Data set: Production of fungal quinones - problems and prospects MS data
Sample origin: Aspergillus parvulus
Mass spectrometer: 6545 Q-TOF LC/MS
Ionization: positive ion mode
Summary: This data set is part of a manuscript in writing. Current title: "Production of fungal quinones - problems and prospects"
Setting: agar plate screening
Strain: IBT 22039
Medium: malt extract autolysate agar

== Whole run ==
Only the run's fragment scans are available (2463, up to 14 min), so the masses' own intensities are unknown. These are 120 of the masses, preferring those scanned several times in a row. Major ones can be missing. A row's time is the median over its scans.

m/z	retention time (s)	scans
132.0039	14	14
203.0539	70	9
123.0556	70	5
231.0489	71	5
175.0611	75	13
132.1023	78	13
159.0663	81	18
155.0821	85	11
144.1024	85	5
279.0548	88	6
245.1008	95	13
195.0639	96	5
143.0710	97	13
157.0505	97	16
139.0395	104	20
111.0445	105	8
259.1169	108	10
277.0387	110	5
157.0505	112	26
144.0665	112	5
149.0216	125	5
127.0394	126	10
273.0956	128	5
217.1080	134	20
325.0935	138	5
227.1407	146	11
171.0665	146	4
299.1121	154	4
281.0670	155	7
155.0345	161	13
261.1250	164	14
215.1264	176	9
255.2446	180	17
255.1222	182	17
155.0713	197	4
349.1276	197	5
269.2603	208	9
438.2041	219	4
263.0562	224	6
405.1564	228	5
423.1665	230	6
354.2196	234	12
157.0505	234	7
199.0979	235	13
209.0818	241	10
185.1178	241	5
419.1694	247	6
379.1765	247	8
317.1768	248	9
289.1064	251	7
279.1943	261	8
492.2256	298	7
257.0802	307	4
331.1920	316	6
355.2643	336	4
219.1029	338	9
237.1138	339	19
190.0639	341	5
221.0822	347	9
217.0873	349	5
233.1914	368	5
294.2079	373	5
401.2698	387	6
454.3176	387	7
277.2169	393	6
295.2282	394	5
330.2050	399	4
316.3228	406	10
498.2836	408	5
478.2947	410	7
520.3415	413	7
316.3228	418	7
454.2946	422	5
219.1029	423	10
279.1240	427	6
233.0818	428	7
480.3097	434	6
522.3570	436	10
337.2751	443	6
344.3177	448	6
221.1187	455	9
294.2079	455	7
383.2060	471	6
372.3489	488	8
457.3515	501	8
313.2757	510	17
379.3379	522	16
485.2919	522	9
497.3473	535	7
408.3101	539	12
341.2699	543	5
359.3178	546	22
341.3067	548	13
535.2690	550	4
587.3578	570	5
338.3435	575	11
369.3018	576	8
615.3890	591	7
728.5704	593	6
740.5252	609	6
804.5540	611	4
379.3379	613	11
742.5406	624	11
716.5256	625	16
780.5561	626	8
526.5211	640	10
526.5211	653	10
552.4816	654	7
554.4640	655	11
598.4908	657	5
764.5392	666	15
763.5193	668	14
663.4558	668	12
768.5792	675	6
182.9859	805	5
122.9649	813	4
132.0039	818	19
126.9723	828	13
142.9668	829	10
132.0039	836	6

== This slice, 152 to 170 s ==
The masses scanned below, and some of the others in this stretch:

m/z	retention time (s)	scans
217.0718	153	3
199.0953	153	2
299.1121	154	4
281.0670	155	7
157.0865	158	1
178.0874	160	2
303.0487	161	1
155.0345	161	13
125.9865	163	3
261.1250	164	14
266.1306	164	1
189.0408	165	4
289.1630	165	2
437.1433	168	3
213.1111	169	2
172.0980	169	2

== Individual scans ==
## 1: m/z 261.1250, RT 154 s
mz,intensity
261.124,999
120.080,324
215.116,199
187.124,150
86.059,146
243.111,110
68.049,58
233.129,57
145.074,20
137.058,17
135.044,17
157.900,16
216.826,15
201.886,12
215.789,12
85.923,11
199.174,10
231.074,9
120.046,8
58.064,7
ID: Precursor loses H2O to 243.111, CH2O2 to 215.116. Low-mass fragments fit 86.059 C4H8NO+, 68.049 C4H6N+. Formula: undetermined. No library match.

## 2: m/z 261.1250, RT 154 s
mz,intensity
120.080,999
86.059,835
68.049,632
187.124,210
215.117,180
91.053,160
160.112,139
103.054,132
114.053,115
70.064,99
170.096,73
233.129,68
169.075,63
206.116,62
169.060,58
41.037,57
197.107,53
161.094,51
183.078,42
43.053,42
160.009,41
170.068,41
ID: Likely cyclo(-L-Phe-D-6-Hyp), O=C1C(Cc2ccccc2)N=C(O)C2(O)CCCN12 or a close isomer (C14H16N2O3, [M+H]+).
Peak assignments: 215.117 C13H15N2O+ (CH2O2 lost); 206.116 C12H16NO2+ (C2HNO lost); 197.107 C13H13N2+ (CH2O2 + H2O lost); 170.096 C12H12N+ (C2H5NO3 lost); 169.075 C11H9N2+ (C3H8O3 lost); 169.060 C7H9N2O3+ (C7H8 lost); 160.112 C11H14N+; 120.080 C8H10N+; 103.054 C8H7+; 91.053 C7H7+; 86.059 C4H8NO+; 70.064 C4H8N+; 68.049 C4H6N+

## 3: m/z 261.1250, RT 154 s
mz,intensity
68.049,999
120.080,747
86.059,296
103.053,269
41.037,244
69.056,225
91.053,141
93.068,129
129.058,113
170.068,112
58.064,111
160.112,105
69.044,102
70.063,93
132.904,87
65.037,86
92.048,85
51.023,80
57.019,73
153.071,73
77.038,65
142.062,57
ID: Likely formula C14H16N2O3 ([M+H]+, ion C14H17N2O3+).
Peak assignments: 170.068 C7H10N2O3+•; 160.112 C11H14N+; 120.080 C8H10N+; 103.053 C8H7+; 93.068 C7H9+; 92.048 C6H6N+; 91.053 C7H7+; 86.059 C4H8NO+; 77.038 C6H5+; 69.044 C3H5N2+; 68.049 C4H6N+; 65.037 C5H5+; 58.064 C3H8N+; 51.023 C4H3+; 41.037 C3H5+
Possible structures for C14H16N2O3 [M+H]+ (probability): cyclo(Phe-4-Hyp), O=C1C(Cc2ccccc2)N=C(O)C2CC(O)CN12 (43%); cyclo(-L-Phe-D-6-Hyp), O=C1C(Cc2ccccc2)N=C(O)C2(O)CCCN12 (21%); O=C1NC(Cc2ccccc2)C(=O)N2CCC(O)C12 (7%); 3S-hydroxylcyclo(S-Pro-S-Phe), O=C1NC(Cc2ccccc2)C(=O)N2C(O)CCC12 (6%); other (23%)

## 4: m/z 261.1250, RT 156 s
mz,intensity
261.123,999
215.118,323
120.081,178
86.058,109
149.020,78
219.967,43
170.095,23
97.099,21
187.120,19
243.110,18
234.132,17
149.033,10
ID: Precursor loses CH2O2 to 215.118. Low-mass fragments fit 120.081 C8H10N+. Formula: undetermined. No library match.

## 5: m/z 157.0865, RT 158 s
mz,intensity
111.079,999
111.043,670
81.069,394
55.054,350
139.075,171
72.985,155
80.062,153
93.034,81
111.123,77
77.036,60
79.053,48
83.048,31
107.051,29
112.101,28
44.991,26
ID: Likely formula C8H12O3 ([M+H]+, ion C8H13O3+).
Peak assignments: 139.075 C8H11O2+ (H2O lost); 111.079 C7H11O+ (CH2O2 lost); 111.043 C6H7O2+ (C2H6O lost); 81.069 C6H9+ (C2H4O3 lost); 79.053 C6H7+ (C2H6O3 lost); 55.054 C4H7+

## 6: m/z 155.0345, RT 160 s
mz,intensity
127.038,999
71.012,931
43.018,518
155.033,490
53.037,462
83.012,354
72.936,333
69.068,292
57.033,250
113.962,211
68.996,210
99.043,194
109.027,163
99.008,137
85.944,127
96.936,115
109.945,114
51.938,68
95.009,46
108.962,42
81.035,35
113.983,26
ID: Likely formula C7H6O4 ([M+H]+, ion C7H7O4+).
Peak assignments: 155.033 C7H7O4+ (precursor); 127.038 C6H7O3+ (CO lost); 109.027 C6H5O2+ (CH2O2 lost); 99.043 C5H7O2+ (C2O2 lost); 83.012 C4H3O2+ (C3H4O2 lost); 71.012 C3H3O2+ (C4H4O2 lost); 68.996 C3HO2+ (C4H6O2 lost); 57.033 C3H5O+ (C4H2O3 lost); 53.037 C4H5+; 43.018 C2H3O+
Possible structures for C7H6O4 [M+H]+ (probability): 2-(3-hydroxy-4-oxopyran-2-yl)acetaldehyde, O=CCc1occc(=O)c1O (17%); 3-methyl-4-oxopyran-2-carboxylic acid, Cc1c(C(=O)O)occc1=O (10%); Cc1oc(C=O)cc(=O)c1O (in silico) (4%); other (69%)

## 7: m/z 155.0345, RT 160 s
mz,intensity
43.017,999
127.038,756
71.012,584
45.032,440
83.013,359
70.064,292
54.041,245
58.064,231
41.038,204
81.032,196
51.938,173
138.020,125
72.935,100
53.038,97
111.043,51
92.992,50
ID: Precursor loses CO to 127.038, C2H2O3 to 81.032. Low-mass fragments fit 127.038 C6H7O3+, 71.012 C3H3O2+, 53.038 C4H5+, 43.017 C2H3O+, 41.038 C3H5+. Formula: undetermined. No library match.

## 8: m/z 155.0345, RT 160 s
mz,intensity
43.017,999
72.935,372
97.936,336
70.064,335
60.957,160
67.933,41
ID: Low-mass fragments fit 43.017 C2H3O+. Formula: undetermined. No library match.

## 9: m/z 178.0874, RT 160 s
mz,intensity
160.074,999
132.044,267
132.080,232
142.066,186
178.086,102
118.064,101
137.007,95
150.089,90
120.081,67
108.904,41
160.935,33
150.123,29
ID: Likely formula C10H11NO2 ([M+H]+, ion C10H12NO2+).
Peak assignments: 178.086 C10H12NO2+ (precursor); 160.074 C10H10NO+ (H2O lost); 132.080 C9H10N+ (CH2O2 lost); 132.044 C8H6NO+ (C2H6O lost); 120.081 C8H10N+ (C2H2O2 lost); 118.064 C8H8N+ (C2H4O2 lost)
Possible structures for C10H11NO2 [M+H]+ (probability): 3-(2-hydroxyethyl)-1,3-dihydroindol-2-one, O=C1Nc2ccccc2C1CCO (9%); 3-hydroxy-1,3,4,5-tetrahydro-1-benzazepin-2-one, O=C1Nc2ccccc2CCC1O (8%); 3a-Hydroxyfuroindoline, OC12CCOC1Nc1ccccc12 (4%); CC1c2ccccc2NC(=O)C1O (in silico) (3%); other (76%)

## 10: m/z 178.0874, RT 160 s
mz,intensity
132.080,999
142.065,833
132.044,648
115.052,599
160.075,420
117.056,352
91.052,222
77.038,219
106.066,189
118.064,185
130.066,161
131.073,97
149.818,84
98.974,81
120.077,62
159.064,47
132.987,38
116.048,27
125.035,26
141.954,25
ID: Likely formula C10H11NO2 ([M+H]+, ion C10H12NO2+). A better scan would help confirm this.
Peak assignments: 160.075 C10H10NO+ (H2O lost); 142.065 C10H8N+ (2 H2O lost); 132.080 C9H10N+ (CH2O2 lost); 132.044 C8H6NO+ (C2H6O lost); 118.064 C8H8N+ (C2H4O2 lost); 117.056 C8H7N+•; 77.038 C6H5+
Possible structures for C10H11NO2 [M+H]+ (probability): 3-(2-hydroxyethyl)-1,3-dihydroindol-2-one, O=C1Nc2ccccc2C1CCO (8%); 3-hydroxy-1,3,4,5-tetrahydro-1-benzazepin-2-one, O=C1Nc2ccccc2CCC1O (7%); 3a-Hydroxyfuroindoline, OC12CCOC1Nc1ccccc12 (4%); CC1c2ccccc2NC(=O)C1O (in silico) (3%); other (78%)

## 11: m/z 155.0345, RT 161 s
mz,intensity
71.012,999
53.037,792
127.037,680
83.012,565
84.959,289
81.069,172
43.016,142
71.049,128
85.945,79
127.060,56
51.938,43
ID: Likely formula C7H6O4 ([M+H]+, ion C7H7O4+). A better scan would help confirm this.
Peak assignments: 127.037 C6H7O3+ (CO lost); 83.012 C4H3O2+ (C3H4O2 lost); 71.049 C4H7O+ (C3O3 lost); 71.012 C3H3O2+ (C4H4O2 lost); 53.037 C4H5+
Possible structures for C7H6O4 [M+H]+ (probability): Terreic acid, CC1=C(O)C(=O)C2OC2C1=O (12%); other (88%)

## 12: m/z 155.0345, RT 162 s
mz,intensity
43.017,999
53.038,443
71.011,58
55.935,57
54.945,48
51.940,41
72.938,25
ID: Composition C7H7O4+; not identified further. A better scan would help confirm this.

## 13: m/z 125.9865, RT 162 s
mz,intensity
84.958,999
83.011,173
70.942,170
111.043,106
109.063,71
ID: Likely inorganic or metal-containing ion. A better scan would help confirm this.

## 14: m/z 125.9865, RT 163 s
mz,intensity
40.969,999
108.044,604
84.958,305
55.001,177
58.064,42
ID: Likely inorganic or metal-containing ion. A better scan would help confirm this.

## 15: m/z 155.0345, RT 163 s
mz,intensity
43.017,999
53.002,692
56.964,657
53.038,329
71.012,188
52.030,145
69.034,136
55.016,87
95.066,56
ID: Likely formula C7H6O4 ([M+H]+, ion C7H7O4+).
Peak assignments: 71.012 C3H3O2+ (C4H4O2 lost); 69.034 C4H5O+ (C3H2O3 lost); 53.038 C4H5+; 53.002 C3HO+; 43.017 C2H3O+
Possible structures for C7H6O4 [M+H]+ (probability): Cc1occc(=O)c1C(=O)O (in silico) (19%); 3-methyl-4-oxopyran-2-carboxylic acid, Cc1c(C(=O)O)occc1=O (4%); 5-methyl-4-oxopyran-2-carboxylic acid, Cc1coc(C(=O)O)cc1=O (4%); other (73%)

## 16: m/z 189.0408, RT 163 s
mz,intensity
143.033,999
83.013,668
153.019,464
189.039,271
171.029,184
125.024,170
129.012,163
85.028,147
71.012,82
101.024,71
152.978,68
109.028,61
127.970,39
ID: Composition C7H9O6+; not identified further.
Peak assignments: 189.039 C7H9O6+ (precursor); 171.029 C7H7O5+ (H2O lost); 143.033 C6H7O4+ (CH2O2 lost); 109.028 C6H5O2+ (CH4O4 lost); 101.024 C4H5O3+ (C3H4O3 lost); 85.028 C4H5O2+; 83.013 C4H3O2+; 71.012 C3H3O2+

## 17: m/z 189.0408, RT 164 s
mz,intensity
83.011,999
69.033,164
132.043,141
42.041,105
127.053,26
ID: Composition C7H9O6+; not identified further. A better scan would help confirm this.
Peak assignments: 83.011 C4H3O2+; 69.033 C4H5O+

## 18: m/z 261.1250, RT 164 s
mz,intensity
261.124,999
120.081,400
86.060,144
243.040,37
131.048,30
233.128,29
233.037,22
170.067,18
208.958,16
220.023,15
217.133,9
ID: Candidate ion formulas, none certain: C14H17N2O3+ 0.92. The first would be C14H16N2O3 as [M+H]+. Under C14H17N2O3+: peaks explained: 131.048 C9H7O+, 120.081 C8H10N+, 86.060 C4H8NO+. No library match.

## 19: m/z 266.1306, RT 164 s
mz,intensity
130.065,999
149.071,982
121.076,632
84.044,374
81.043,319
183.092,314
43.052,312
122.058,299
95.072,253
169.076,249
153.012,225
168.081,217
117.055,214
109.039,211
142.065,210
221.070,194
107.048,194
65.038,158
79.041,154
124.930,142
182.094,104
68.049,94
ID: Tentative composition C16H16N3O+.
Peak assignments: 221.070 C14H9N2O+ (C2H7N lost); 149.071 C8H9N2O+; 121.076 C7H9N2+; 109.039 C5H5N2O+; 107.048 C7H7O+; 84.044 C4H6NO+; 81.043 C4H5N2+; 79.041 C5H5N+•; 68.049 C4H6N+; 65.038 C5H5+

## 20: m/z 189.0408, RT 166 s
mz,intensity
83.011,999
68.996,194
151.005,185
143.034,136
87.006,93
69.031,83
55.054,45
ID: Tentative composition C7H9O6+.
Peak assignments: 83.011 C4H3O2+; 68.996 C3HO2+; 55.054 C4H7+
Possible structures for C7H8O6 [M+H]+ (probability): 3-(methoxycarbonyl)pent-2-enedioic acid, COC(=O)C(=CC(=O)O)CC(=O)O (15%); dimethyl 2-(formyloxymethylidene)propanedioate, COC(=O)C(=COC=O)C(=O)OC (9%); COC(=O)CC(=O)C(=O)CC(=O)O (in silico) (5%); other (71%)

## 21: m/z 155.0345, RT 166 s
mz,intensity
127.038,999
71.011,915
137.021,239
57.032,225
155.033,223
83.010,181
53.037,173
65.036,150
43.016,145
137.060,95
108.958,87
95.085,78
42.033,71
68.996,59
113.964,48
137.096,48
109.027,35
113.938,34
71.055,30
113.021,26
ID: Likely formula C7H6O4 ([M+H]+, ion C7H7O4+). A better scan would help confirm this.
Peak assignments: 155.033 C7H7O4+ (precursor); 127.038 C6H7O3+ (CO lost); 71.011 C3H3O2+ (C4H4O2 lost); 68.996 C3HO2+ (C4H6O2 lost)
Possible structures for C7H6O4 [M+H]+ (probability): Terreic acid, CC1=C(O)C(=O)C2OC2C1=O (12%); Xylaric acid, O=C(O)Cc1coccc1=O (6%); 2-(3-hydroxy-4-oxopyran-2-yl)acetaldehyde, O=CCc1occc(=O)c1O (4%); other (78%)

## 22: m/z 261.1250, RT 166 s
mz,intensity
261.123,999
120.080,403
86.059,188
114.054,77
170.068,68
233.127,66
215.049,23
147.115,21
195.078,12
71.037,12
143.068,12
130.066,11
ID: [M+H]+ of C14H16N2O3, probably cyclo(Phe-4-Hyp), O=C1C(Cc2ccccc2)N=C(O)C2CC(O)CN12.
Peak assignments: 261.123 C14H17N2O3+ (precursor); 233.127 C13H17N2O2+ (CO lost); 170.068 C7H10N2O3+•; 120.080 C8H10N+ phenylalanine immonium; 114.054 C5H8NO2+; 86.059 C4H8NO+
Possible structures for C14H16N2O3 [M+H]+ (probability): cyclo(Phe-4-Hyp), O=C1C(Cc2ccccc2)N=C(O)C2CC(O)CN12 (72%); cyclo(-L-Phe-D-6-Hyp), O=C1C(Cc2ccccc2)N=C(O)C2(O)CCCN12 (10%); other (18%)

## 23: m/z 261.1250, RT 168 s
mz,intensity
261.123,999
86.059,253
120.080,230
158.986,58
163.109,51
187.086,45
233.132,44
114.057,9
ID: Tentatively cyclo(Phe-4-Hyp), O=C1C(Cc2ccccc2)N=C(O)C2CC(O)CN12 (C14H16N2O3, [M+H]+).
Peak assignments: 261.123 C14H17N2O3+ (precursor); 187.086 C11H11N2O+ (C3H6O2 lost); 120.080 C8H10N+; 86.059 C4H8NO+
Possible structures for C14H16N2O3 [M+H]+ (probability): cyclo(Phe-4-Hyp), O=C1C(Cc2ccccc2)N=C(O)C2CC(O)CN12 (69%); cyclo(-L-Phe-D-6-Hyp), O=C1C(Cc2ccccc2)N=C(O)C2(O)CCCN12 (10%); other (21%)

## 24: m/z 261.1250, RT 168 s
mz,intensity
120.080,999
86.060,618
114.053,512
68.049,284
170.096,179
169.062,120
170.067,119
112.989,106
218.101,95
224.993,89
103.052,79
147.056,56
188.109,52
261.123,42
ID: [M+H]+ of C14H16N2O3, probably cyclo(Phe-4-Hyp), O=C1C(Cc2ccccc2)N=C(O)C2CC(O)CN12.
Peak assignments: 261.123 C14H17N2O3+ (precursor); 170.096 C12H12N+ (C2H5NO3 lost); 170.067 C7H10N2O3+•; 120.080 C8H10N+ phenylalanine immonium; 114.053 C5H8NO2+; 86.060 C4H8NO+; 68.049 C4H6N+
Possible structures for C14H16N2O3 [M+H]+ (probability): cyclo(Phe-4-Hyp), O=C1C(Cc2ccccc2)N=C(O)C2CC(O)CN12 (70%); cyclo(-L-Phe-D-6-Hyp), O=C1C(Cc2ccccc2)N=C(O)C2(O)CCCN12 (10%); other (20%)

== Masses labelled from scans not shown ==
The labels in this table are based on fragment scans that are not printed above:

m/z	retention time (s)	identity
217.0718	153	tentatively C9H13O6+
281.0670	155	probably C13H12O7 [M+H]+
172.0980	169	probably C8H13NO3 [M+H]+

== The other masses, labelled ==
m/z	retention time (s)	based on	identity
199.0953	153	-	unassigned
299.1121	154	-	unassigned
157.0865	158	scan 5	probably C8H12O3 [M+H]+
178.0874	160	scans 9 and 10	probably C10H11NO2 [M+H]+
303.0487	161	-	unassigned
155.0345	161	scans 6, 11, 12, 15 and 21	probably C7H6O4 [M+H]+
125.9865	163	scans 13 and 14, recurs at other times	probably an inorganic or metal-containing ion (perhaps background, or a peak's tail)
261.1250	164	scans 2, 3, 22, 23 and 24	likely cyclo(-L-Phe-D-6-Hyp) or an isomer, C14H16N2O3 [M+H]+
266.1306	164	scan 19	tentatively C16H16N3O+
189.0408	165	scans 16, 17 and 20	C7H9O6+
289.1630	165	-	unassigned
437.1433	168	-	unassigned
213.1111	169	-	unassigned